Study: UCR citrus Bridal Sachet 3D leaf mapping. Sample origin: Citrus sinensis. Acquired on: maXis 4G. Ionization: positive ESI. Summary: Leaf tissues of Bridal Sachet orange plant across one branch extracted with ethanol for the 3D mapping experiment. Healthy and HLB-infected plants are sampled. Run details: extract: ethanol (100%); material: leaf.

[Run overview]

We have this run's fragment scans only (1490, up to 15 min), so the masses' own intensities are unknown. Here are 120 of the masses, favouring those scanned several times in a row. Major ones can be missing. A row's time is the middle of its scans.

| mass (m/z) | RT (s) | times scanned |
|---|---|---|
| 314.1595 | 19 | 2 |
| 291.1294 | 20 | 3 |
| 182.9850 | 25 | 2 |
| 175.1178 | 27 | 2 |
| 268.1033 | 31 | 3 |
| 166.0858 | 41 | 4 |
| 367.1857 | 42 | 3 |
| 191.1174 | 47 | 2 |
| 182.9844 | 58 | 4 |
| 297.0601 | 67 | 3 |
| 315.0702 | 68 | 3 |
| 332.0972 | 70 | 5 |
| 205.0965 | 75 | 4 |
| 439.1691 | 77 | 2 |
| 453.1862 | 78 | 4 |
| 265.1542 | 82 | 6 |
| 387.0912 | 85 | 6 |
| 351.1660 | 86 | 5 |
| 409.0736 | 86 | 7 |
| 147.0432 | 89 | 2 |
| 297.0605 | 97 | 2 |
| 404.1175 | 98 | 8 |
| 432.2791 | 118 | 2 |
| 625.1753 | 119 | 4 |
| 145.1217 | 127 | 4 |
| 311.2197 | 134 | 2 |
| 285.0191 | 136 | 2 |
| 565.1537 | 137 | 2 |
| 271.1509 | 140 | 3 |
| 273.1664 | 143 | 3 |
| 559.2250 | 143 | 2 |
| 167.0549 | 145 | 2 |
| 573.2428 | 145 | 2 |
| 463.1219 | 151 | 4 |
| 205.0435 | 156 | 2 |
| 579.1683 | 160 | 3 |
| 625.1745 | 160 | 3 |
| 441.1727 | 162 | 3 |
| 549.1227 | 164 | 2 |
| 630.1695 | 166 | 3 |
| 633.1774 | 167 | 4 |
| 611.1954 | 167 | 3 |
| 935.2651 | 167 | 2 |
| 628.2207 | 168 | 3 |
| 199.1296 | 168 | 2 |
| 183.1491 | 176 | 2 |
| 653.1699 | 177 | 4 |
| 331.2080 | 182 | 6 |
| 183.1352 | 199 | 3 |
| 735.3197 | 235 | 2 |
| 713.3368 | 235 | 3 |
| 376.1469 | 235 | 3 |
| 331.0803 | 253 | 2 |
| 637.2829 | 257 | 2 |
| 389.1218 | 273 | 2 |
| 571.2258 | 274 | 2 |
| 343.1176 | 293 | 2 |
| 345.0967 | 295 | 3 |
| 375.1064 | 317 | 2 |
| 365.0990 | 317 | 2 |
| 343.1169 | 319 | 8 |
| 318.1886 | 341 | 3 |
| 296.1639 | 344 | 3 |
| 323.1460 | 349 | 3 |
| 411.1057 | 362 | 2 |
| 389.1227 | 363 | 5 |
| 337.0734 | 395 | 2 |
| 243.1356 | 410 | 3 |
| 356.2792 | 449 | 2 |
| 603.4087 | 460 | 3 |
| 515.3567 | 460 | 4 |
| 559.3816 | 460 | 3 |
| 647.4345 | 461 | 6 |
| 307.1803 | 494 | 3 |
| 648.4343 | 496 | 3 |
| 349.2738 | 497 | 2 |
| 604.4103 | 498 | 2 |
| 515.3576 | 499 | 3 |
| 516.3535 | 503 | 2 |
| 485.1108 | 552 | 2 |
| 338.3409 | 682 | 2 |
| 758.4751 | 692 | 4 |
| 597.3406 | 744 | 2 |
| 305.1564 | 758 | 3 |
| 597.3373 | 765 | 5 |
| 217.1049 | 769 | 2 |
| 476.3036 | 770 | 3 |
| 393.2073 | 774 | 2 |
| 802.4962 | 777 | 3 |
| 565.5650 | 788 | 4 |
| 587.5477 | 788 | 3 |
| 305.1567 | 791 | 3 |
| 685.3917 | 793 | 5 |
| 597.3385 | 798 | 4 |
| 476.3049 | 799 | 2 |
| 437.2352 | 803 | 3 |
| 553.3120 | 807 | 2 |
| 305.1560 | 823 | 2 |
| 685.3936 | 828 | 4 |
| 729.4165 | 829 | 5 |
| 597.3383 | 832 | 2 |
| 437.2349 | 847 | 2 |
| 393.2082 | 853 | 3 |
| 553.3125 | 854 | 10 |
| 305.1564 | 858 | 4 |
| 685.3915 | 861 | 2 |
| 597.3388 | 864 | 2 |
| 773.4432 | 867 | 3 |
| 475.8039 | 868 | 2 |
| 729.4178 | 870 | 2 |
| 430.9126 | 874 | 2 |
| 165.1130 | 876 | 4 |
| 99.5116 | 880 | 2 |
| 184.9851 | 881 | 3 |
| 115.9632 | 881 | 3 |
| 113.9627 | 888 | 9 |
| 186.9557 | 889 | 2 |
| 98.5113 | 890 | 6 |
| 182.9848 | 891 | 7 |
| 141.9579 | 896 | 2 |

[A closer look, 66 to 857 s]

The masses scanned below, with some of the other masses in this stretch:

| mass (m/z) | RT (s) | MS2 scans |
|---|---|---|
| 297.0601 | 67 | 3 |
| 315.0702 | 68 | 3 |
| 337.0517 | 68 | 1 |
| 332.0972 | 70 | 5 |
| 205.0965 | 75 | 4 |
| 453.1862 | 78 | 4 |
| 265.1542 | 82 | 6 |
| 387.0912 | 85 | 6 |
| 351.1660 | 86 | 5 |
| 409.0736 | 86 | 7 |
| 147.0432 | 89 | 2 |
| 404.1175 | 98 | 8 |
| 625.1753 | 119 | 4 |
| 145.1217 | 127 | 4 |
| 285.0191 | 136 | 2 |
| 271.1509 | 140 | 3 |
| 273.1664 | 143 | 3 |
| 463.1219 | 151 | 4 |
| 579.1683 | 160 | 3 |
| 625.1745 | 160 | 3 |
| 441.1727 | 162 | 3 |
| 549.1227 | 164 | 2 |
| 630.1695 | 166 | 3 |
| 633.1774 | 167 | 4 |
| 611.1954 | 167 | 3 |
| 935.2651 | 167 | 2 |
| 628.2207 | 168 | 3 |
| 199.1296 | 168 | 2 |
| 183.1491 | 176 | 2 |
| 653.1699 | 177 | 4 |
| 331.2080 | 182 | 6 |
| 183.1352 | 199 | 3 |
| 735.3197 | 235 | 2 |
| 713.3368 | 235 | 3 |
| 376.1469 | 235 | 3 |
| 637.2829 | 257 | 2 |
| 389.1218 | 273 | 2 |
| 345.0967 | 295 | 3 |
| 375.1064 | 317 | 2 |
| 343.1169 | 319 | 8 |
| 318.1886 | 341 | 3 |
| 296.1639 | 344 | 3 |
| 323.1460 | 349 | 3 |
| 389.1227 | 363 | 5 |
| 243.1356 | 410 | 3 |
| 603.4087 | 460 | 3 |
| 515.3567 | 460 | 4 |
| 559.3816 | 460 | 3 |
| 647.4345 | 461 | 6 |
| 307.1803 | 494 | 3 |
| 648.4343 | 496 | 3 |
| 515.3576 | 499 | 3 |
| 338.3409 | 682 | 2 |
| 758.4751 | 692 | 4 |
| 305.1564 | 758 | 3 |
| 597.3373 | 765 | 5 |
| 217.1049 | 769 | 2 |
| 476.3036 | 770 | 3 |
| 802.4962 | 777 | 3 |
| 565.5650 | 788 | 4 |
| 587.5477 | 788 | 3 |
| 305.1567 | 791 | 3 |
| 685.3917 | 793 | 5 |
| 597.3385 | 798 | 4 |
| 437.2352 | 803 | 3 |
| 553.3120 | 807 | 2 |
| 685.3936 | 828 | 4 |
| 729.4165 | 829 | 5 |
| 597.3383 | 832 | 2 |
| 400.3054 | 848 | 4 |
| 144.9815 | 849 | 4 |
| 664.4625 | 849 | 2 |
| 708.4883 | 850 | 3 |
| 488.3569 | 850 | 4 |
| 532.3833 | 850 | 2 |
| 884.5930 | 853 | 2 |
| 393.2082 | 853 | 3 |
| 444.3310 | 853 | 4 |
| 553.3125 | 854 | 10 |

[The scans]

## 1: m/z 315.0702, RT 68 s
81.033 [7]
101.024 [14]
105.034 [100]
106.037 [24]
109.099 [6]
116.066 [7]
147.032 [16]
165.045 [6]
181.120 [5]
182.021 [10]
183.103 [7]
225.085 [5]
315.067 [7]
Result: The ion is C13H15O9+. This ion alone may not settle the call. Confidence 0.97.
Peaks:
  315.067 = precursor
  183.103 = C10H15O3+ loss of C3O6
  105.034 = C7H5O+
  101.024 = C4H5O3+
  81.033 = C5H5O+

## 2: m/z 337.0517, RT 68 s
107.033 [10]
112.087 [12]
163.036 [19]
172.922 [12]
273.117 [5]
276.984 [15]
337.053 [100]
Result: Tentatively 2-benzoyloxy-3,4,5-trihydroxyhexanedioic acid, O=C(OC(C(=O)O)C(O)C(O)C(O)C(=O)O)c1ccccc1 (C13H14O9, [M+Na]+). This ion alone may not settle the call. Confidence 0.52.
Peaks:
  337.053 = precursor
  163.036 = C7H8NaO3+ loss of C6H6O6
  107.033 = C3H7O4+

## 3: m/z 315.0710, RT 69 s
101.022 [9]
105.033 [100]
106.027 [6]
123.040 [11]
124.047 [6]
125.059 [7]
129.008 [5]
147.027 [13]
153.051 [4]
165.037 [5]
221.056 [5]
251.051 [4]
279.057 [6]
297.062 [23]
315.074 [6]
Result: Comes out with scan 2, and the two masses fit one molecule, C13H14O9, as [M+Na]+ there and [M+H]+ here. The ion is then C13H15O9+.
Peaks:
  297.062 = C13H13O8+ loss of H2O
  165.037 = C5H9O6+ loss of C8H6O3
  125.059 = C7H9O2+ loss of C6H6O7
  105.033 = C7H5O+
  101.022 = C4H5O3+

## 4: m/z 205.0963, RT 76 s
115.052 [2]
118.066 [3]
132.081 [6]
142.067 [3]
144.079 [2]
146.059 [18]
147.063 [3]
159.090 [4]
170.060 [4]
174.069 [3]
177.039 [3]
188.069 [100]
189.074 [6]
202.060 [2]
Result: Level 2: Tryptophan | C11H12N2O2 | [M+H]+ | NC(Cc1c[nH]c2ccccc12)C(=O)O Ambiguous: O=C(O)CNCc1c[nH]c2ccccc12 fits too. Compound class: Organoheterocyclic compounds > Indoles and derivatives.
Peaks:
  188.069 = C11H10NO2+ loss of NH3
  170.060 = C11H8NO+ loss of H2O + NH3
  159.090 = C10H11N2+ loss of CH2O2
  146.059 = C9H8NO+ loss of C2H5NO
  144.079 = C10H10N+ loss of CH3NO2
  132.081 = C9H10N+ loss of C2H3NO2
  118.066 = C8H8N+ loss of C3H5NO2

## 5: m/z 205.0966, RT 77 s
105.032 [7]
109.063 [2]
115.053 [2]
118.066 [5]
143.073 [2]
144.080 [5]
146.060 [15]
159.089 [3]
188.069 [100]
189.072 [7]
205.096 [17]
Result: Level 3: C11H12N2O2 | [M+H]+ | Tryptophan or isomer | NC(Cc1c[nH]c2ccccc12)C(=O)O Alternative with the same formula: O=C(O)CNCc1c[nH]c2ccccc12. (Indoles and derivatives).
Peaks:
  205.096 = precursor
  188.069 = C11H10NO2+ loss of NH3
  146.060 = C9H8NO+ loss of C2H5NO
  144.080 = C10H10N+ loss of CH3NO2
  118.066 = C8H8N+ loss of C3H5NO2

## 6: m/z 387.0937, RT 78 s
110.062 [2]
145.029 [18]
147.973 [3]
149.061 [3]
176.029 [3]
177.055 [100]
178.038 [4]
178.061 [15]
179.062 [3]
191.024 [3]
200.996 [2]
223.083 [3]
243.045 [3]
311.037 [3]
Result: Likely formula C16H18O11 ([M+H]+, ion C16H19O11+). Confidence 0.96.
Peaks:
  177.055 = C10H9O3+
  145.029 = C9H5O2+

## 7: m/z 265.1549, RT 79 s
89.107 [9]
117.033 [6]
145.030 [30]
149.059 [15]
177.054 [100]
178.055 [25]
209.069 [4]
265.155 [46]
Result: [M+H]+ of Feruloylputrescine (C14H20N2O3); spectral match. COc1cc(C=CC(=O)NCCCCN)ccc1O. Class: Cinnamic acids and derivatives.
Peaks:
  265.155 = precursor
  177.054 = C10H9O3+ feruloyl acylium
  149.059 = C9H9O2+ loss of C5H12N2O
  117.033 = C8H5O+ loss of C6H16N2O2
  89.107 = C4H13N2+ loss of C10H8O3

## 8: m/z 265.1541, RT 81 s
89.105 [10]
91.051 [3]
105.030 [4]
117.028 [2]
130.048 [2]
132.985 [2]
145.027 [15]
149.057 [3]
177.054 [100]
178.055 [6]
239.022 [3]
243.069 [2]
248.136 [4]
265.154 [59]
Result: Best structure, with high confidence: Feruloylputrescine, COc1cc(C=CC(=O)NCCCCN)ccc1O (C14H20N2O3, [M+H]+). Confidence 0.95. Class: Cinnamic acids and derivatives.
Peaks:
  265.154 = precursor
  177.054 = C10H9O3+ feruloyl acylium
  145.027 = C9H5O2+
  105.030 = C2H5N2O3+ loss of C12H16
Chance of each structure for C14H20N2O3 [M+H]+:
  Feruloylputrescine, COc1cc(C=CC(=O)NCCCCN)ccc1O, p=0.95
  none of these, p=0.05

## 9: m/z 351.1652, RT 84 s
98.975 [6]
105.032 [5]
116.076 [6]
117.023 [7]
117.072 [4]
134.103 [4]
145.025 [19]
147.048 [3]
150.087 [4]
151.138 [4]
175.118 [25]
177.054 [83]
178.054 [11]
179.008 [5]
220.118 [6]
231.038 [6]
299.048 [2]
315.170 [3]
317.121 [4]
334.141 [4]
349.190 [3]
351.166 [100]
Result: Likely formula C16H22N4O5 ([M+H]+, ion C16H23N4O5+). Confidence 0.95. Class: Carboxylic acids and derivatives.
Peaks:
  351.166 = precursor
  334.141 = C16H20N3O5+ loss of NH3
  317.121 = C15H17N4O4+
  220.118 = C9H18NO5+ loss of C7H5N3
  177.054 = C10H9O3+ loss of C6H14N4O2
  175.118 = C6H15N4O2+ loss of C10H8O3
  150.087 = C4H12N3O3+
  145.025 = C4H5N2O4+
Chance of each structure for C16H22N4O5 [M+H]+:
  COc1cc(C=CC(=O)NC(CCCNC(=N)N)C(=O)O)ccc1O (in silico), p=0.20
  COc1ccc(C=CC(=O)NC(CCCN=C(N)N)C(=O)O)cc1O, p=0.06
  none of these, p=0.74

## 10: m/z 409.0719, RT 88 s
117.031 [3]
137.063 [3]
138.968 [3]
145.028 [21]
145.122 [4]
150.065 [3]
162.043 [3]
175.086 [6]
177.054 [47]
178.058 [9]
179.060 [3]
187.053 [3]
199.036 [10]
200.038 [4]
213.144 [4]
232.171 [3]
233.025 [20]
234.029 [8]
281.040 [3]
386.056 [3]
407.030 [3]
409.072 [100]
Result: Comes out with scan 6, and the two masses fit one molecule, C16H18O11, as [M+H]+ there and [M+Na]+ here. Likely O-Feruloylgalactaric acid, COc1cc(C=CC(=O)OC(C(=O)O)C(O)C(O)C(O)C(=O)O)ccc1O (C16H18O11, [M+Na]+). Confidence 0.81. Class: Organooxygen compounds.
Peaks:
  409.072 = precursor
  233.025 = C6H10NaO8+ loss of C10H8O3
  199.036 = C10H8NaO3+
  177.054 = C10H9O3+ feruloyl acylium
  145.028 = C9H5O2+
  117.031 = C6H6NaO+
Chance of each structure for C16H18O11 [M+Na]+:
  O-Feruloylgalactaric acid, COc1cc(C=CC(=O)OC(C(=O)O)C(O)C(O)C(O)C(=O)O)ccc1O, p=0.81
  none of these, p=0.19

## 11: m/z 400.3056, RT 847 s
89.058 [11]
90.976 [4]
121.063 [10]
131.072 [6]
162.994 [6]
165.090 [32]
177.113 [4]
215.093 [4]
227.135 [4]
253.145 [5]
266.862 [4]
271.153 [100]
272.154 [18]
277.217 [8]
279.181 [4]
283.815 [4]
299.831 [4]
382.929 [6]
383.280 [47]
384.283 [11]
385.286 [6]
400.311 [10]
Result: Tentatively Triton X-45(n=4), CC(C)(C)CC(C)(C)c1ccc(OCCOCCOCCOCCO)cc1 (C22H38O5, [M+NH4]+). Confidence 0.65. Class: Benzene and substituted derivatives.
Peaks:
  383.280 = C22H39O5+ loss of NH3
  271.153 = C14H23O5+ loss of C8H19N
  165.090 = C10H13O2+
  121.063 = C8H9O+
Chance of each structure for C22H38O5 [M+NH4]+:
  Triton X-45(n=4), CC(C)(C)CC(C)(C)c1ccc(OCCOCCOCCOCCO)cc1, p=0.65
  CCCCCC(C)(C)c1ccc(OCCOCCOCCOCCO)cc1, p=0.03
  none of these, p=0.32

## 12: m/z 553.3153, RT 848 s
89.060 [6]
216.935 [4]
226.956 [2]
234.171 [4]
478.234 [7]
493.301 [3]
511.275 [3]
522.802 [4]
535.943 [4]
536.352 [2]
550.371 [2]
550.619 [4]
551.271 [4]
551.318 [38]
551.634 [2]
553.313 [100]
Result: Best ion formula, uncertain: C28H50KO8+. This ion alone may not settle the call.

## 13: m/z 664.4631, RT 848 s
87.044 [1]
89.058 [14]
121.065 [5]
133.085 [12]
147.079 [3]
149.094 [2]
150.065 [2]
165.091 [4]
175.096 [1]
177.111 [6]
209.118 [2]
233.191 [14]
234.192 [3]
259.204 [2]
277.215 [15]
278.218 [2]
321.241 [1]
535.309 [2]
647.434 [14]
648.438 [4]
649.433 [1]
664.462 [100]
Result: Tentatively Oxtoxynol-10, CC(C)(C)CC(C)(C)c1ccc(OCCOCCOCCOCCOCCOCCOCCOCCOCCOCCO)cc1 (C34H62O11, [M+NH4]+). Confidence 0.58. Class: Benzene and substituted derivatives.
Peaks:
  664.462 = precursor
  647.434 = C34H63O11+ loss of NH3
  535.309 = C26H47O11+ loss of C8H19N
  321.241 = C20H33O3+
  277.215 = C18H29O2+
  259.204 = C18H27O+
  233.191 = C16H25O+
  209.118 = C12H17O3+
  177.111 = C8H17O4+
  175.096 = C8H15O4+
  165.091 = C10H13O2+
  147.079 = C10H11O+
  133.085 = C6H13O3+
  121.065 = C8H9O+
  89.058 = C4H9O2+
  87.044 = C4H7O2+
Chance of each structure for C34H62O11 [M+NH4]+:
  Oxtoxynol-10, CC(C)(C)CC(C)(C)c1ccc(OCCOCCOCCOCCOCCOCCOCCOCCOCCOCCO)cc1, p=0.58
  CCCCCCCCc1ccc(OCCOCCOCCOCCOCCOCCOCCOCCOCCOCCO)cc1, p=0.10
  CCCCCC(C)(C)c1ccc(OCCOCCOCCOCCOCCOCCOCCOCCOCCOCCO)cc1, p=0.04
  none of these, p=0.28

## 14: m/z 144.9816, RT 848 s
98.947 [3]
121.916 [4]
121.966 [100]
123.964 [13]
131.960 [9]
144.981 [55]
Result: Likely inorganic or metal-containing ion. Confidence 0.80.

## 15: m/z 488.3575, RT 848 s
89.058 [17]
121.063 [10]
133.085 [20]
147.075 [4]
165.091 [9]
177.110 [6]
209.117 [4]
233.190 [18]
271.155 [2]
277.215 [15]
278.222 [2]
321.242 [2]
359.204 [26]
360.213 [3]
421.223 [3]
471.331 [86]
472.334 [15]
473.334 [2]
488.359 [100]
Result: Likely CC(C)(C)CC(C)(C)c1ccc(OCCOCCOCCOCCOCCOCCO)cc1 (C26H46O7, [M+NH4]+). Confidence 0.77. Class: Benzene and substituted derivatives.
Peaks:
  488.359 = precursor
  471.331 = C26H47O7+ loss of NH3
  359.204 = C18H31O7+ loss of C8H19N
  233.190 = C16H25O+
  209.117 = C12H17O3+
  165.091 = C10H13O2+
  121.063 = C8H9O+
Chance of each structure for C26H46O7 [M+NH4]+:
  CC(C)(C)CC(C)(C)c1ccc(OCCOCCOCCOCCOCCOCCO)cc1, p=0.77
  none of these, p=0.23

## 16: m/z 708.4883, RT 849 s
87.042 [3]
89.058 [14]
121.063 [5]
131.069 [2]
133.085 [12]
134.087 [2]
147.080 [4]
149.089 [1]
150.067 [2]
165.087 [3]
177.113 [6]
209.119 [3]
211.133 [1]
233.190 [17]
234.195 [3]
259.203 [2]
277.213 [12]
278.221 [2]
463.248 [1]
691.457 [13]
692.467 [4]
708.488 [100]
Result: Tentatively Octoxynol-11, CC(C)(C)CC(C)(C)c1ccc(OCCOCCOCCOCCOCCOCCOCCOCCOCCOCCOCCO)cc1 (C36H66O12, [M+NH4]+). Confidence 0.50.
Peaks:
  708.488 = precursor
  691.457 = C36H67O12+ loss of NH3
  463.248 = C22H39O10+
  277.213 = C18H29O2+
  259.203 = C18H27O+
  233.190 = C16H25O+
  211.133 = C12H19O3+
  177.113 = C8H17O4+
  147.080 = C10H11O+
  133.085 = C6H13O3+
  131.069 = C6H11O3+
  121.063 = C8H9O+
  89.058 = C4H9O2+
  87.042 = C4H7O2+
Chance of each structure for C36H66O12 [M+NH4]+:
  Octoxynol-11, CC(C)(C)CC(C)(C)c1ccc(OCCOCCOCCOCCOCCOCCOCCOCCOCCOCCOCCO)cc1, p=0.50
  CCCCCCCCc1ccc(OCCOCCOCCOCCOCCOCCOCCOCCOCCOCCOCCO)cc1, p=0.11
  none of these, p=0.39

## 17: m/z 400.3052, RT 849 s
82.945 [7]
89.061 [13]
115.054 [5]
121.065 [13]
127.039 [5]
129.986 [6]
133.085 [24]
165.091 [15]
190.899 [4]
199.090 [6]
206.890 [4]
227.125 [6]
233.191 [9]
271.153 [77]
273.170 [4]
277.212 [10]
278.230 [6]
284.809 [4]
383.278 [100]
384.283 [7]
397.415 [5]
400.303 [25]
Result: Tentatively Triton X-45(n=4), CC(C)(C)CC(C)(C)c1ccc(OCCOCCOCCOCCO)cc1 (C22H38O5, [M+NH4]+). Confidence 0.67. Class: Benzene and substituted derivatives.
Peaks:
  400.303 = precursor
  383.278 = C22H39O5+ loss of NH3
  278.230 = C14H32NO4+ loss of C8H10O
  273.170 = C14H25O5+ loss of C8H17N
  271.153 = C14H23O5+ loss of C8H19N
  227.125 = C12H19O4+ loss of C10H23NO
  165.091 = C10H13O2+
  127.039 = C6H7O3+
  121.065 = C8H9O+
  115.054 = C9H7+
Chance of each structure for C22H38O5 [M+NH4]+:
  Triton X-45(n=4), CC(C)(C)CC(C)(C)c1ccc(OCCOCCOCCOCCO)cc1, p=0.67
  CCCCCC(C)(C)c1ccc(OCCOCCOCCOCCO)cc1, p=0.03
  none of these, p=0.30

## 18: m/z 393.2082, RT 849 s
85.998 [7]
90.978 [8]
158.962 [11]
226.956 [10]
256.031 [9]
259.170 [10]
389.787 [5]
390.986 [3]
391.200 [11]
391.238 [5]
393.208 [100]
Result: Best ion formula, uncertain: C16H34NaO9+. This ion alone may not settle the call.

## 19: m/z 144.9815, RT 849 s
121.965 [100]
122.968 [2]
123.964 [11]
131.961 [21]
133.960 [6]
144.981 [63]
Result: Likely inorganic or metal-containing ion. Confidence 0.80.

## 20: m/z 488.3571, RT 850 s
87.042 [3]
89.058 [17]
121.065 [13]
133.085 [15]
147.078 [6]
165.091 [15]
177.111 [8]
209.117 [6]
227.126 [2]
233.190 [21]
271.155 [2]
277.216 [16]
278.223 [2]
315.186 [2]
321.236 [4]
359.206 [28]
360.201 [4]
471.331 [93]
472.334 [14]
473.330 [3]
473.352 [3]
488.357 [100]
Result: Likely CC(C)(C)CC(C)(C)c1ccc(OCCOCCOCCOCCOCCOCCO)cc1 (C26H46O7, [M+NH4]+). Confidence 0.76. Class: Benzene and substituted derivatives.
Peaks:
  488.357 = precursor
  471.331 = C26H47O7+ loss of NH3
  359.206 = C18H31O7+ loss of C8H19N
  233.190 = C16H25O+
  209.117 = C12H17O3+
  165.091 = C10H13O2+
  121.065 = C8H9O+
Chance of each structure for C26H46O7 [M+NH4]+:
  CC(C)(C)CC(C)(C)c1ccc(OCCOCCOCCOCCOCCOCCO)cc1, p=0.76
  none of these, p=0.24

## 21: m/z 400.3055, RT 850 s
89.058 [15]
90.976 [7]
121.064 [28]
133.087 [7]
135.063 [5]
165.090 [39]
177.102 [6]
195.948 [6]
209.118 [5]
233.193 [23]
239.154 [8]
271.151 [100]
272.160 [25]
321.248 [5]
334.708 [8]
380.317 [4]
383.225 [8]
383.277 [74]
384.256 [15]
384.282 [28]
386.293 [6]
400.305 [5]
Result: Tentatively Triton X-45(n=4), CC(C)(C)CC(C)(C)c1ccc(OCCOCCOCCOCCO)cc1 (C22H38O5, [M+NH4]+). Confidence 0.69. Class: Benzene and substituted derivatives.
Peaks:
  400.305 = precursor
  383.277 = C22H39O5+ loss of NH3
  271.151 = C14H23O5+ loss of C8H19N
  165.090 = C10H13O2+
  135.063 = C5H11O4+
  121.064 = C8H9O+
Chance of each structure for C22H38O5 [M+NH4]+:
  Triton X-45(n=4), CC(C)(C)CC(C)(C)c1ccc(OCCOCCOCCOCCO)cc1, p=0.69
  none of these, p=0.31

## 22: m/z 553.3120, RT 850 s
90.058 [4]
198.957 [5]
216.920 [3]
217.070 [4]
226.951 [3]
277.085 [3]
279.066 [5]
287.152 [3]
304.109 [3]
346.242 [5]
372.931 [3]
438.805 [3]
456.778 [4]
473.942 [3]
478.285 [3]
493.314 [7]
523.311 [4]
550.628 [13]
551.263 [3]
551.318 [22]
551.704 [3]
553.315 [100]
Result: The ion is C28H50KO8+. This ion alone may not settle the call.

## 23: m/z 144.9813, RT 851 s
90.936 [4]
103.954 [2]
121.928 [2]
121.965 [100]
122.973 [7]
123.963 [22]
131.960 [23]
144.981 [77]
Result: Likely inorganic or metal-containing ion. Confidence 0.80.

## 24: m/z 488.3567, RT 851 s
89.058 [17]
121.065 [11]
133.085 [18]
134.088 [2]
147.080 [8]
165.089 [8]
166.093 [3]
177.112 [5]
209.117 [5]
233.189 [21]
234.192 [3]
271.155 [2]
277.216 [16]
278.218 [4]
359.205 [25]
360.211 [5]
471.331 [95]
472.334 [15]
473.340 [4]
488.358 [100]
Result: Likely CC(C)(C)CC(C)(C)c1ccc(OCCOCCOCCOCCOCCOCCO)cc1 (C26H46O7, [M+NH4]+). Confidence 0.76. Class: Benzene and substituted derivatives.
Peaks:
  488.358 = precursor
  471.331 = C26H47O7+ loss of NH3
  359.205 = C18H31O7+ loss of C8H19N
  233.189 = C16H25O+
  209.117 = C12H17O3+
  165.089 = C10H13O2+
  147.080 = C10H11O+
  121.065 = C8H9O+
Chance of each structure for C26H46O7 [M+NH4]+:
  CC(C)(C)CC(C)(C)c1ccc(OCCOCCOCCOCCOCCOCCO)cc1, p=0.76
  none of these, p=0.24

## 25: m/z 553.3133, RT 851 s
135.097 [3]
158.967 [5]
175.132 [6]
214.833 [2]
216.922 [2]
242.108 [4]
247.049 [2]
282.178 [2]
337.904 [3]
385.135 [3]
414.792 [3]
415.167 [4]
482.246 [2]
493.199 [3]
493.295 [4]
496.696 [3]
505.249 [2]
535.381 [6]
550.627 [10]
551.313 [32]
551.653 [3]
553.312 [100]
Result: The ion is C28H50KO8+. This ion alone may not settle the call.

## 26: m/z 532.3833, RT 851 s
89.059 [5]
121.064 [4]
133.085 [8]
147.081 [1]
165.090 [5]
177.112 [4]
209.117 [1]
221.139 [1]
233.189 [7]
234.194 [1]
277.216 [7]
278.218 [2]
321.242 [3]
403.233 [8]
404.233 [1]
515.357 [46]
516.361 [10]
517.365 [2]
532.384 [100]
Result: Likely CC(C)(C)CC(C)(C)c1ccc(OCCOCCOCCOCCOCCOCCOCCO)cc1 (C28H50O8, [M+NH4]+). Confidence 0.76. Class: Benzene and substituted derivatives.
Peaks:
  532.384 = precursor
  515.357 = C28H51O8+ loss of NH3
  403.233 = C20H35O8+ loss of C8H19N
  277.216 = C18H29O2+
  233.189 = C16H25O+
  165.090 = C10H13O2+
  121.064 = C8H9O+
Chance of each structure for C28H50O8 [M+NH4]+:
  CC(C)(C)CC(C)(C)c1ccc(OCCOCCOCCOCCOCCOCCOCCO)cc1, p=0.76
  CCCCCC(C)(C)c1ccc(OCCOCCOCCOCCOCCOCCOCCO)cc1, p=0.04
  none of these, p=0.20

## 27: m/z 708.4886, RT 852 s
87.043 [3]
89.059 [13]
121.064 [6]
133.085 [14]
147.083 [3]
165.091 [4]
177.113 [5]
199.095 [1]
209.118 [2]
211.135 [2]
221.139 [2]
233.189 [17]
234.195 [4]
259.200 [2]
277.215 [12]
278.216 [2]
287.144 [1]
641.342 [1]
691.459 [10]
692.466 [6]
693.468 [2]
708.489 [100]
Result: Tentatively Octoxynol-11, CC(C)(C)CC(C)(C)c1ccc(OCCOCCOCCOCCOCCOCCOCCOCCOCCOCCOCCO)cc1 (C36H66O12, [M+NH4]+). Confidence 0.51.
Peaks:
  708.489 = precursor
  691.459 = C36H67O12+ loss of NH3
  287.144 = C21H19O+
  277.215 = C18H29O2+
  233.189 = C16H25O+
  221.139 = C10H21O5+
  199.095 = C10H15O4+
  177.113 = C8H17O4+
  165.091 = C10H13O2+
  133.085 = C6H13O3+
  121.064 = C8H9O+
  89.059 = C4H9O2+
  87.043 = C4H7O2+
Chance of each structure for C36H66O12 [M+NH4]+:
  Octoxynol-11, CC(C)(C)CC(C)(C)c1ccc(OCCOCCOCCOCCOCCOCCOCCOCCOCCOCCOCCO)cc1, p=0.51
  CCCCCCCCc1ccc(OCCOCCOCCOCCOCCOCCOCCOCCOCCOCCOCCO)cc1, p=0.11
  none of these, p=0.38

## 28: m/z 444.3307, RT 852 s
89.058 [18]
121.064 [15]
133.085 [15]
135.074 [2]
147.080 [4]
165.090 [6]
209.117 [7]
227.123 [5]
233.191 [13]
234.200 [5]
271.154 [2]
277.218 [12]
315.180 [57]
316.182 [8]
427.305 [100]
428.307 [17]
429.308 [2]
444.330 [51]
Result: Likely CC(C)(C)CC(C)(C)c1ccc(OCCOCCOCCOCCOCCO)cc1 (C24H42O6, [M+NH4]+). Confidence 0.74. Class: Benzene and substituted derivatives.
Peaks:
  444.330 = precursor
  427.305 = C24H43O6+ loss of NH3
  315.180 = C16H27O6+ loss of C8H19N
  233.191 = C16H25O+
  209.117 = C12H17O3+
  165.090 = C10H13O2+
  147.080 = C10H11O+
  121.064 = C8H9O+
Chance of each structure for C24H42O6 [M+NH4]+:
  CC(C)(C)CC(C)(C)c1ccc(OCCOCCOCCOCCOCCO)cc1, p=0.74
  CCCCCC(C)(C)c1ccc(OCCOCCOCCOCCOCCO)cc1, p=0.05
  none of these, p=0.21

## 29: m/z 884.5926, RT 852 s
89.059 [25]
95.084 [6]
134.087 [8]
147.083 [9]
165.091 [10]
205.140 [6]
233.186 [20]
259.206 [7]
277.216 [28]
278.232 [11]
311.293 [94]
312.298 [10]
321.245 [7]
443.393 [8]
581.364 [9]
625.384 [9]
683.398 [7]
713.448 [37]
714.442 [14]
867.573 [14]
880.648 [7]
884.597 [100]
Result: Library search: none. No formula scored well. By mass alone: 89.059 C4H9O2+. Possible markers: 89.059 (polyethylene glycol unit).

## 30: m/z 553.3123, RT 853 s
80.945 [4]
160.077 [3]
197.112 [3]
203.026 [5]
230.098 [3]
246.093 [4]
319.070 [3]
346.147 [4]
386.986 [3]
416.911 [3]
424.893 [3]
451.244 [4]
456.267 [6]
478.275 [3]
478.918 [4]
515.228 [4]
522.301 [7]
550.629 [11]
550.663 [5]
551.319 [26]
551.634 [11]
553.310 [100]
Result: The ion is C28H50KO8+. This ion alone may not settle the call.

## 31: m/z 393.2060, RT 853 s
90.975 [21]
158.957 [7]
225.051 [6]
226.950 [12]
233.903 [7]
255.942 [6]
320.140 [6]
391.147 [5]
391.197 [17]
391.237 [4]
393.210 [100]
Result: The ion is C16H34NaO9+. This ion alone may not settle the call.

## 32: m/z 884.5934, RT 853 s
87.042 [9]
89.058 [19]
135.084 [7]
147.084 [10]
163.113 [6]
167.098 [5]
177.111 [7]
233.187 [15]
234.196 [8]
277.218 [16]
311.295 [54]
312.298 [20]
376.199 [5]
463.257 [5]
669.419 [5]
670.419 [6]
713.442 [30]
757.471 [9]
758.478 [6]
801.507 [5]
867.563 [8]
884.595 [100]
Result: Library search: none. No formula scored well. Losses from the precursor: NH3 to 867.563. By mass alone: 89.058 C4H9O2+, 87.042 C4H7O2+. Possible markers: 89.058 (polyethylene glycol unit).

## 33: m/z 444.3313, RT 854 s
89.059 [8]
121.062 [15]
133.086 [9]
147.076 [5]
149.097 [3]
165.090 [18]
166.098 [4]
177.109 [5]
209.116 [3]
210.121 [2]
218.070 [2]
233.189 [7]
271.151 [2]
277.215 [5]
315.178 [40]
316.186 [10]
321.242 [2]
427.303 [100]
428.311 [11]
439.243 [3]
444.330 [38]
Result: Likely CC(C)(C)CC(C)(C)c1ccc(OCCOCCOCCOCCOCCO)cc1 (C24H42O6, [M+NH4]+). Confidence 0.74. Class: Benzene and substituted derivatives.
Peaks:
  444.330 = precursor
  427.303 = C24H43O6+ loss of NH3
  315.178 = C16H27O6+ loss of C8H19N
  233.189 = C16H25O+
  165.090 = C10H13O2+
Chance of each structure for C24H42O6 [M+NH4]+:
  CC(C)(C)CC(C)(C)c1ccc(OCCOCCOCCOCCOCCO)cc1, p=0.74
  CCCCCC(C)(C)c1ccc(OCCOCCOCCOCCOCCO)cc1, p=0.05
  none of these, p=0.21

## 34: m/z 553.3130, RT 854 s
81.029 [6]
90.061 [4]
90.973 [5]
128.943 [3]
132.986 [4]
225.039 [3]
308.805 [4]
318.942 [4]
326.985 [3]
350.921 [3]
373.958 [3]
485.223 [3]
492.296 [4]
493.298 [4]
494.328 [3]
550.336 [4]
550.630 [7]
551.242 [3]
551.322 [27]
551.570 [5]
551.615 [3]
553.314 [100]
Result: The ion is C28H50KO8+. This ion alone may not settle the call.

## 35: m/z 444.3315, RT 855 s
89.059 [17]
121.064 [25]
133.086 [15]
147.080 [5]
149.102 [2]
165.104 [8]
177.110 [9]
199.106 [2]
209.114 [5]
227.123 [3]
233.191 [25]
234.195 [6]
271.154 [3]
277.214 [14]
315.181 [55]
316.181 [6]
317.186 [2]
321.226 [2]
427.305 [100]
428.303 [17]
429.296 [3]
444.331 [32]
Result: [M+NH4]+ of C24H42O6; a weak lead is CC(C)(C)CC(C)(C)c1ccc(OCCOCCOCCOCCOCCO)cc1 or something close to it. Confidence 0.52. Class: Benzene and substituted derivatives.
Peaks:
  444.331 = precursor
  428.303 = C23H42NO6+ loss of CH4
  427.305 = C24H43O6+ loss of NH3
  315.181 = C16H27O6+ loss of C8H19N
  233.191 = C16H25O+
  209.114 = C12H17O3+
  147.080 = C10H11O+
  121.064 = C8H9O+
Chance of each structure for C24H42O6 [M+NH4]+:
  CC(C)(C)CC(C)(C)c1ccc(OCCOCCOCCOCCOCCO)cc1, p=0.44
  none of these, p=0.56

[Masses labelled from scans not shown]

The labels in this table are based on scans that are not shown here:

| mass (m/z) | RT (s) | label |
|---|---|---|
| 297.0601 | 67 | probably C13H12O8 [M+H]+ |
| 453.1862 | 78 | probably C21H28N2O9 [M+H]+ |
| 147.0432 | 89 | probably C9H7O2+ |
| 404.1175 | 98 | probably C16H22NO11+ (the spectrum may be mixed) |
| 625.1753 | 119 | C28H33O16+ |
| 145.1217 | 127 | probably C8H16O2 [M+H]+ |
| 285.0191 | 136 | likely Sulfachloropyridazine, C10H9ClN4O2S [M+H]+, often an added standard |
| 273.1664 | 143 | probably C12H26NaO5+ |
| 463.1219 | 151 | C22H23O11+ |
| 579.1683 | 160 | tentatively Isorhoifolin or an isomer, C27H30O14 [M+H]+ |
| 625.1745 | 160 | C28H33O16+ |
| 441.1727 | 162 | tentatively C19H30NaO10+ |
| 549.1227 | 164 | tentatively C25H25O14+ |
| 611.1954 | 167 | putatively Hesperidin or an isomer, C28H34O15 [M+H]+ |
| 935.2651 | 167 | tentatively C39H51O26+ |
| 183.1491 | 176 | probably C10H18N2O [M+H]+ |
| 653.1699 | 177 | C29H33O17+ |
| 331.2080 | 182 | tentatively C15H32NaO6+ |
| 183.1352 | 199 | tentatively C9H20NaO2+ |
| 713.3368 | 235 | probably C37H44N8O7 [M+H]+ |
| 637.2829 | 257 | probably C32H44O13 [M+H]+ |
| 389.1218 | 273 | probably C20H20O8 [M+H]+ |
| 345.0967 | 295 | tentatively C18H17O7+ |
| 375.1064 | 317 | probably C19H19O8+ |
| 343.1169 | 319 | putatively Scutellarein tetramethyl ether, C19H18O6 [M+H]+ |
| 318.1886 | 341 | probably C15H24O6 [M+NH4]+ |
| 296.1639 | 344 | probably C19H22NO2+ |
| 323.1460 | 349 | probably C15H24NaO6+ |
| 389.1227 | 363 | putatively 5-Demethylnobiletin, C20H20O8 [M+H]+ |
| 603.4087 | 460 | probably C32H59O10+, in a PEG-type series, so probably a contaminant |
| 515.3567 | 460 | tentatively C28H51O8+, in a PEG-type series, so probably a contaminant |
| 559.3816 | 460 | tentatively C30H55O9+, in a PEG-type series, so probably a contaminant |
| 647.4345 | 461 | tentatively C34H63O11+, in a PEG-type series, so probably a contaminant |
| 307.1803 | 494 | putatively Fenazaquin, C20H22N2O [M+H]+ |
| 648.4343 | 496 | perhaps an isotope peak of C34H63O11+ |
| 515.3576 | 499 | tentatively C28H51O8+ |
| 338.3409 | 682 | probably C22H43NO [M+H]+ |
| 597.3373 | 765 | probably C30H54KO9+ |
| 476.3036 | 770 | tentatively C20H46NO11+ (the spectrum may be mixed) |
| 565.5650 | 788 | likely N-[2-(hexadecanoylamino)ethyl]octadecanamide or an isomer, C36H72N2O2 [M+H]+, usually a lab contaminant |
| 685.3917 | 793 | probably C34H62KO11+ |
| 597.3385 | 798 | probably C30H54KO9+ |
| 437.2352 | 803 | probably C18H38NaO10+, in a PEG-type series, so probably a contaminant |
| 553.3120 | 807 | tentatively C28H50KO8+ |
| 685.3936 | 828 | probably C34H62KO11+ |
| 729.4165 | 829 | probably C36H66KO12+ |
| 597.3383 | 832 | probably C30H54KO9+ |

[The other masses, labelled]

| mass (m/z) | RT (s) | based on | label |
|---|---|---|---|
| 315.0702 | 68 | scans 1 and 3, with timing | probably [M+H]+ of the molecule that gives 337.0517 (C13H14O9) |
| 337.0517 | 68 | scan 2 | tentatively 2-benzoyloxy-3,4,5-trihydroxyhexanedioic acid, C13H14O9 [M+Na]+ |
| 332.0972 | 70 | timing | probably [M+NH4]+ of the molecule that gives 337.0517 (C13H14O9) |
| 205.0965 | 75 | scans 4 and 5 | putatively Tryptophan or an isomer, C11H12N2O2 [M+H]+ |
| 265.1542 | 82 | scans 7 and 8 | putatively Feruloylputrescine, C14H20N2O3 [M+H]+ |
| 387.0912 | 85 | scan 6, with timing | probably [M+H]+ of the molecule that gives 409.0736 (likely O-Feruloylgalactaric acid) |
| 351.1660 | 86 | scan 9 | probably C16H22N4O5 [M+H]+ |
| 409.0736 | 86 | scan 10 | likely O-Feruloylgalactaric acid, C16H18O11 [M+Na]+ |
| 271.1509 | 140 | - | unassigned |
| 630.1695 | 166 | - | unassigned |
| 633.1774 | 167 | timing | probably [M+Na]+ of the molecule that gives 611.1954 (putatively Hesperidin or an isomer) |
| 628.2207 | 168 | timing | probably [M+NH4]+ of the molecule that gives 611.1954 (putatively Hesperidin or an isomer) |
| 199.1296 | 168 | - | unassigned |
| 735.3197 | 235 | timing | probably [M+Na]+ of the molecule that gives 713.3368 (C37H44N8O7) |
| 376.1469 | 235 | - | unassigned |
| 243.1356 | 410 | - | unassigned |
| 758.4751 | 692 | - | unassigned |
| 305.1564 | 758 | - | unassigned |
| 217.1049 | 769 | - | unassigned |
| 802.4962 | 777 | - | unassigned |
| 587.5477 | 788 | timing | probably [M+Na]+ of the molecule that gives 565.5650 (likely N-[2-(hexadecanoylamino)ethyl]octadecanamide or an isomer), usually a lab contaminant |
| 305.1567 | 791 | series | probably an ethoxylated polymer, in a series with steps of C2H4O |
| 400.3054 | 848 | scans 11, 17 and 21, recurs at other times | tentatively Triton X-45(n=4), C22H38O5 [M+NH4]+, usually a lab contaminant (perhaps background, or a peak's tail) |
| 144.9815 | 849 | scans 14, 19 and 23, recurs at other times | probably an inorganic or metal-containing ion (perhaps background, or a peak's tail) |
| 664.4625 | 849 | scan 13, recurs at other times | tentatively Oxtoxynol-10, C34H62O11 [M+NH4]+, usually a lab contaminant (perhaps background, or a peak's tail) |
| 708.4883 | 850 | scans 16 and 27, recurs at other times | tentatively Octoxynol-11, C36H66O12 [M+NH4]+, usually a lab contaminant (perhaps background, or a peak's tail) |
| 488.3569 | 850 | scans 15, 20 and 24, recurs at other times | likely CC(C)(C)CC(C)(C)c1ccc(OCCOCCOCCOCCOCCOCCO)cc1, C26H46O7 [M+NH4]+, usually a lab contaminant (perhaps background, or a peak's tail) |
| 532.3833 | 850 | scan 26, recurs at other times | likely CC(C)(C)CC(C)(C)c1ccc(OCCOCCOCCOCCOCCOCCOCCO)cc1, C28H50O8 [M+NH4]+, usually a lab contaminant (perhaps background, or a peak's tail) |
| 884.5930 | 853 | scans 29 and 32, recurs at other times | unassigned (perhaps background, or a peak's tail) |
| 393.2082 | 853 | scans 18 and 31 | tentatively C16H34NaO9+, in a PEG-type series, so probably a contaminant |
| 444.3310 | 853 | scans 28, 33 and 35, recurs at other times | likely CC(C)(C)CC(C)(C)c1ccc(OCCOCCOCCOCCOCCO)cc1, C24H42O6 [M+NH4]+, usually a lab contaminant (perhaps background, or a peak's tail) |
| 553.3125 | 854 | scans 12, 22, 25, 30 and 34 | tentatively C28H50KO8+ |

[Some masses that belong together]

- At 68 s, 3 masses probably come from one molecule, tentatively 2-benzoyloxy-3,4,5-trihydroxyhexanedioic acid (C13H14O9): 337.0517 [M+Na]+, 315.0702 [M+H]+ and 332.0972 [M+NH4]+.
- At 86 s, 2 masses probably come from one molecule, likely O-Feruloylgalactaric acid (C16H18O11): 409.0736 [M+Na]+ and 387.0912 [M+H]+.
- At 167 s, 3 masses probably come from one molecule, putatively Hesperidin or an isomer (C28H34O15): 611.1954 [M+H]+, 633.1774 [M+Na]+ and 628.2207 [M+NH4]+.
- At 235 s, 2 masses probably come from one molecule, C37H44N8O7: 713.3368 [M+H]+ and 735.3197 [M+Na]+.
- At 788 s, 2 masses probably come from one molecule, likely N-[2-(hexadecanoylamino)ethyl]octadecanamide or an isomer (C36H72N2O2), usually a lab contaminant: 565.5650 [M+H]+ and 587.5477 [M+Na]+.